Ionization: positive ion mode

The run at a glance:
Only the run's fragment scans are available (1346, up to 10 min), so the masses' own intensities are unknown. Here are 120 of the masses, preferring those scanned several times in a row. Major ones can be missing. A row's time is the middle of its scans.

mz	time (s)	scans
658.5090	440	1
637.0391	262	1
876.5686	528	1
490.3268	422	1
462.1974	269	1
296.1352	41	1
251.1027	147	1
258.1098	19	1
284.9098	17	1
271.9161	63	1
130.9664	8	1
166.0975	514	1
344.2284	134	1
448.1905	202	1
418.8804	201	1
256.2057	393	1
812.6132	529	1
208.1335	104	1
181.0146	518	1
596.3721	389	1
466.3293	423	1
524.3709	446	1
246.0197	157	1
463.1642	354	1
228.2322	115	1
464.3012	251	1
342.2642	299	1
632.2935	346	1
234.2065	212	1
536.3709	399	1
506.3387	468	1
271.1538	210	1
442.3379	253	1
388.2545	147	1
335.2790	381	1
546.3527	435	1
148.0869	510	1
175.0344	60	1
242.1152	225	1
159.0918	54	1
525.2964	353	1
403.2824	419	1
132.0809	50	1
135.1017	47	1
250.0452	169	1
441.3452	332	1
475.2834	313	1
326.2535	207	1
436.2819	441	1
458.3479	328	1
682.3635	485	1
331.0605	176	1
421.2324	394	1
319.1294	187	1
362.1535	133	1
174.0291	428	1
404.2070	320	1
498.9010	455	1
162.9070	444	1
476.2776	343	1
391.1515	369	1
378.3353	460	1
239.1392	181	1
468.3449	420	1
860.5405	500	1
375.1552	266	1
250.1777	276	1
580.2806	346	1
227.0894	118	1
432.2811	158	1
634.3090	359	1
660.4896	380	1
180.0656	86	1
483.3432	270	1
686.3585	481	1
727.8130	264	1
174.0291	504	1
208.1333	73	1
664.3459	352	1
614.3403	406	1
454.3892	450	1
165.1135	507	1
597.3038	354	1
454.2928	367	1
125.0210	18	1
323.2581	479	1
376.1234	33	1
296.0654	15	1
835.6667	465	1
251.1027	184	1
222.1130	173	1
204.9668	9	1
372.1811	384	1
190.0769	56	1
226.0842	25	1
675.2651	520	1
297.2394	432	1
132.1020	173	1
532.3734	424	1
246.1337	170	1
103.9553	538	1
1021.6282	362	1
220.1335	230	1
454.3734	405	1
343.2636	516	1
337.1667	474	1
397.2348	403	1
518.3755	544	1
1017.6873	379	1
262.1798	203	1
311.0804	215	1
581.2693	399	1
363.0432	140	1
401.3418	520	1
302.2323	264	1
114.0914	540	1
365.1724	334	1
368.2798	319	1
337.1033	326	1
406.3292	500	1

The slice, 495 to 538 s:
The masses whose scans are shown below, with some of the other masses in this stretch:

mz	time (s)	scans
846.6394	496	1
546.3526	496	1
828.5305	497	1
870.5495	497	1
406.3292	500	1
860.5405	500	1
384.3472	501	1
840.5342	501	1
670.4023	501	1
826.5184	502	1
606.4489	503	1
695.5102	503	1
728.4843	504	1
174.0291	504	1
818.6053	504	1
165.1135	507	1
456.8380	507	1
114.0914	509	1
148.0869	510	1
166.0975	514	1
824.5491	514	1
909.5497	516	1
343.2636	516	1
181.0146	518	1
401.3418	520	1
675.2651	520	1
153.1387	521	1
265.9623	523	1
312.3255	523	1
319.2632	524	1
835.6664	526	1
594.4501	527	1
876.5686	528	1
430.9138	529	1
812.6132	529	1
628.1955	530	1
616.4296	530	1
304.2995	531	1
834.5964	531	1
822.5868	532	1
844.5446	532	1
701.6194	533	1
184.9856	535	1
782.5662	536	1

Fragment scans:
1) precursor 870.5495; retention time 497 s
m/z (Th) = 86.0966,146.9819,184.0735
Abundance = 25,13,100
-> Best ion formula, uncertain: C46H81NO12P+. Confidence 0.76.
Ranked candidates: CCCCCC(O)C=CC1C(=O)CC(O)C1CCCCCCC(=O)OC(COC(=O)CCCCCCCCc1oc(CCC)c(C)c1C)COP(=O)(O)OCC[N+](C)(C)C as [M+H]+: 0.15; CCCCCC(O)C=CC1C(=O)CC(O)C1CCCCCCC(=O)OCC(COP(=O)(O)OCC[N+](C)(C)C)OC(=O)CCCCCCCCc1oc(CCC)c(C)c1C as [M+H]+: 0.08; CCC=CCC(C=CC1C2CC(OO2)C1CC=CCCCC(=O)OC(COC(=O)CCCCCCCC=CCCCCCCCC)COP(=O)([O-])OCC[N+](C)(C)C)OO as [M+H]+: 0.03; not listed: 0.74
Peaks: 184.0735 C5H15NO4P+; 86.0966 C5H12N+

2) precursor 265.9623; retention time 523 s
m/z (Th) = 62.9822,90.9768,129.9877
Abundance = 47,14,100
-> Likely inorganic or metal-containing ion. Confidence 0.80.

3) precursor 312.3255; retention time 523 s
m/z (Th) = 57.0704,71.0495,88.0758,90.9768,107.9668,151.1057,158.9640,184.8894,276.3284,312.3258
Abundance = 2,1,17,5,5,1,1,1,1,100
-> Best ion formula, uncertain: C20H42NO+. Confidence 0.74.
Ranked candidates for C20H41NO [M+H]+: 4-hexadecylmorpholine, CCCCCCCCCCCCCCCCN1CCOCC1: 0.06; N-hexadecylbutanamide, CCCCCCCCCCCCCCCCNC(=O)CCC: 0.04; not listed: 0.90
Peaks: 312.3258 C20H42NO+ precursor; 88.0758 C4H10NO+; 71.0495 C4H7O+; 57.0704 C4H9+

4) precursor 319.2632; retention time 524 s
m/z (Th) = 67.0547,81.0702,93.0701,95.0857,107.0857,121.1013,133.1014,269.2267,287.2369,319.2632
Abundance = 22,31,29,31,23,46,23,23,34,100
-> A weak lead: FA 20:3;O methyl ester, C21H36O3, [M+H-H2O]+. Confidence 0.74.
Peaks: 319.2632 C21H35O2+ precursor; 287.2369 C20H31O+ loss of CH4O; 269.2267 C20H29+; 133.1014 C10H13+; 121.1013 C9H13+; 107.0857 C8H11+; 95.0857 C7H11+; 93.0701 C7H9+; 81.0702 C6H9+; 67.0547 C5H7+

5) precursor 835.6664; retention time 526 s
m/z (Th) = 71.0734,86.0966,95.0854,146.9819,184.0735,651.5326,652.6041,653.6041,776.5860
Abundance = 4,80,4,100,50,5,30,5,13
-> Likely formula C47H93N2O6P ([M+Na]+, ion C47H93N2NaO6P+). Confidence 0.88. Class: Sphingolipids.
Peaks: 652.6041 C44H78NO2+; 146.9819 C2H5NaO4P+; 95.0854 C7H11+; 86.0966 C5H12N+

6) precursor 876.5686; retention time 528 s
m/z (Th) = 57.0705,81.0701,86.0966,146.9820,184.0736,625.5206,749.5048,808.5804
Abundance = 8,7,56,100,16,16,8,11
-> Small ions: 86.0966 C5H12N+, 81.0701 C6H9+, 57.0705 C4H9+.

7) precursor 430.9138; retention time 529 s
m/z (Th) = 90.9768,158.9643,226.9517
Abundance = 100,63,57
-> Likely salt cluster ion. Confidence 0.84.

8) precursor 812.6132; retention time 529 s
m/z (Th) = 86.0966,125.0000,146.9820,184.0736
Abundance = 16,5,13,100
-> Lipid PC 38:3 (C46H86NO8P, [M+H]+); chains and positions are not fixed. Confidence 0.97.
Peaks: 184.0736 C5H15NO4P+; 125.0000 C2H6O4P+; 86.0966 C5H12N+

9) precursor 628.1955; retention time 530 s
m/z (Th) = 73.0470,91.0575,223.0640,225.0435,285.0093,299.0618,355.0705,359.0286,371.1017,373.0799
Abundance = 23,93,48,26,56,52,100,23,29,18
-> Likely siloxane background ion. Confidence 0.95.

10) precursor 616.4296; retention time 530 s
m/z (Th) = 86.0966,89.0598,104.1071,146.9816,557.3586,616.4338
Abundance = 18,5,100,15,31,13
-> Likely formula C31H64NO7P ([M+Na]+, ion C31H64NNaO7P+). Confidence 0.86. Class: Glycerophospholipids.
Peaks: 616.4338 C31H64NNaO7P+ precursor; 557.3586 C28H55NaO7P+ loss of C3H9N; 146.9816 C2H5NaO4P+; 104.1071 C5H14NO+; 86.0966 C5H12N+

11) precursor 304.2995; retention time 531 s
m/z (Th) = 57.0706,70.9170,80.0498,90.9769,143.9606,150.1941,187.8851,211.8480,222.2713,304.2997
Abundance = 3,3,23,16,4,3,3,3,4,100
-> The ion is C21H38N+. This scan alone may not settle the call.

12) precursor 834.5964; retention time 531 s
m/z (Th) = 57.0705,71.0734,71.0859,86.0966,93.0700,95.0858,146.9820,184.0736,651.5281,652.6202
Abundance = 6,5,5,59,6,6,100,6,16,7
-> Elutes with scan 8, and the two masses fit one molecule, C46H86NO8P, as [M+H]+ there and [M+Na]+ here. That would make the ion C46H86NNaO8P+.
Peaks: 146.9820 C2H5NaO4P+; 95.0858 C7H11+; 93.0700 C7H9+; 86.0966 C5H12N+; 71.0859 C5H11+; 57.0705 C4H9+

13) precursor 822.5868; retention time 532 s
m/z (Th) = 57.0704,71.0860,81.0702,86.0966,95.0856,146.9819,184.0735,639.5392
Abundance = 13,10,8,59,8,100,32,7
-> Small ions: 95.0856 C7H11+, 86.0966 C5H12N+, 81.0702 C6H9+, 71.0860 C5H11+, 57.0704 C4H9+.

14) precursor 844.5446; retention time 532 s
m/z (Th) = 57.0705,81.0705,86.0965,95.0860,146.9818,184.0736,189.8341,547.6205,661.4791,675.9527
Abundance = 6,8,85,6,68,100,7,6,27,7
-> Best ion formula, uncertain: C46H80NNaO9P+. This scan alone may not settle the call. Confidence 0.78.
Peaks: 146.9818 C2H5NaO4P+; 95.0860 C7H11+; 86.0965 C5H12N+; 81.0705 C6H9+; 57.0705 C4H9+

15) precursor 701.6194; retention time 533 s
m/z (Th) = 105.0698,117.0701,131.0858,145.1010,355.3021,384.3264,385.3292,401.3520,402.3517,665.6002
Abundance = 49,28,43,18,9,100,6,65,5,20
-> Best ion formula, uncertain: C44H81N2O4+. Confidence 0.67.
Ranked candidates for C44H80N2O4 [M+H]+: CCCCCCC(O)CCCCCCCCCCC(=O)NCc1cccc(CNC(=O)CCCCCCCCCCC(O)CCCCCC)c1: 0.53; not listed: 0.47
Peaks: 665.6002 C44H77N2O2+ loss of 2 H2O; 401.3520 C26H45N2O+; 384.3264 C26H42NO+; 145.1010 C11H13+; 131.0858 C10H11+; 117.0701 C9H9+; 105.0698 C8H9+

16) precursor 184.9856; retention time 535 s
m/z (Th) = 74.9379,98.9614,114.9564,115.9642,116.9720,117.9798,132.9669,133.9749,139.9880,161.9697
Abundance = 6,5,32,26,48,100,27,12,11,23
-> Likely inorganic or metal-containing ion. Confidence 0.80.

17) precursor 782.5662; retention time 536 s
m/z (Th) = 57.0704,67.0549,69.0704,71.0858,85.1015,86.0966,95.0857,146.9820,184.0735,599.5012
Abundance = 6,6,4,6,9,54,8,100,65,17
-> Likely formula C42H82NO8P ([M+Na]+, ion C42H82NNaO8P+). Confidence 0.73.
Peaks: 146.9820 C2H5NaO4P+; 95.0857 C7H11+; 86.0966 C5H12N+; 85.1015 C6H13+; 71.0858 C5H11+; 69.0704 C5H9+; 67.0549 C5H7+; 57.0704 C4H9+

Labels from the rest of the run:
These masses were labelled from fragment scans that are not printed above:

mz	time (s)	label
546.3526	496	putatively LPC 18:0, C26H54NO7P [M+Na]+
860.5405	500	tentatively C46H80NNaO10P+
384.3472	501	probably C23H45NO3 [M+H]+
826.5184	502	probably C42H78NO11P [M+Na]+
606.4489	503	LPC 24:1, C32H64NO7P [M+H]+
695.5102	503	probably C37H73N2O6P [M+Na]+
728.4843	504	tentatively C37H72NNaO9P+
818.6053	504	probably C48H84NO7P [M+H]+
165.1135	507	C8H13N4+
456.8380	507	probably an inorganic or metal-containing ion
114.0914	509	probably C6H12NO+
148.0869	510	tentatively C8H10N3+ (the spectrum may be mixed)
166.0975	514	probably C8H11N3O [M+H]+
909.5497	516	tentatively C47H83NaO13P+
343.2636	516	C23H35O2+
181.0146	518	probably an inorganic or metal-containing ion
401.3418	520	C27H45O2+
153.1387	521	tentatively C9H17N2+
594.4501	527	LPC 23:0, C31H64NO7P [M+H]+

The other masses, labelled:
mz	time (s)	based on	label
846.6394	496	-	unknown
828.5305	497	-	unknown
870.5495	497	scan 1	tentatively C46H81NO12P+
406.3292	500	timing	probably [M+Na]+ of the molecule that gives 384.3472 (C23H45NO3)
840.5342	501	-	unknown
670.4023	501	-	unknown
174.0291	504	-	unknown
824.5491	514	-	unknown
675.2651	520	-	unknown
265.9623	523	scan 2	probably an inorganic or metal-containing ion
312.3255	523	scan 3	tentatively C20H42NO+
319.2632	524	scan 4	tentatively FA 20:3;O methyl ester, C21H36O3 [M+H-H2O]+
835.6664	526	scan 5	probably C47H93N2O6P [M+Na]+
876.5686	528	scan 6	unknown
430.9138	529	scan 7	probably a salt cluster ion
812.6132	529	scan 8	PC 38:3, C46H86NO8P [M+H]+
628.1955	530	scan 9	probably a siloxane background ion
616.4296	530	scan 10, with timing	probably [M+Na]+ of the molecule that gives 594.4501 (LPC 23:0)
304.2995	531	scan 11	probably C21H38N+
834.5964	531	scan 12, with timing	probably [M+Na]+ of the molecule that gives 812.6132 (PC 38:3)
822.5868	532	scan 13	unknown
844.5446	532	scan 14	tentatively C46H80NNaO9P+
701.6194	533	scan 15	tentatively C44H81N2O4+
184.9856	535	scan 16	probably an inorganic or metal-containing ion
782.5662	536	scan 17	probably C42H82NO8P [M+Na]+

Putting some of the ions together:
- At 501 s, 2 masses probably come from one molecule, C23H45NO3: 384.3472 [M+H]+ and 406.3292 [M+Na]+.
- At 527 s, 2 masses probably come from one molecule, LPC 23:0 (C31H64NO7P): 594.4501 [M+H]+ and 616.4296 [M+Na]+.
- At 529 s, 2 masses probably come from one molecule, PC 38:3 (C46H86NO8P): 812.6132 [M+H]+ and 834.5964 [M+Na]+.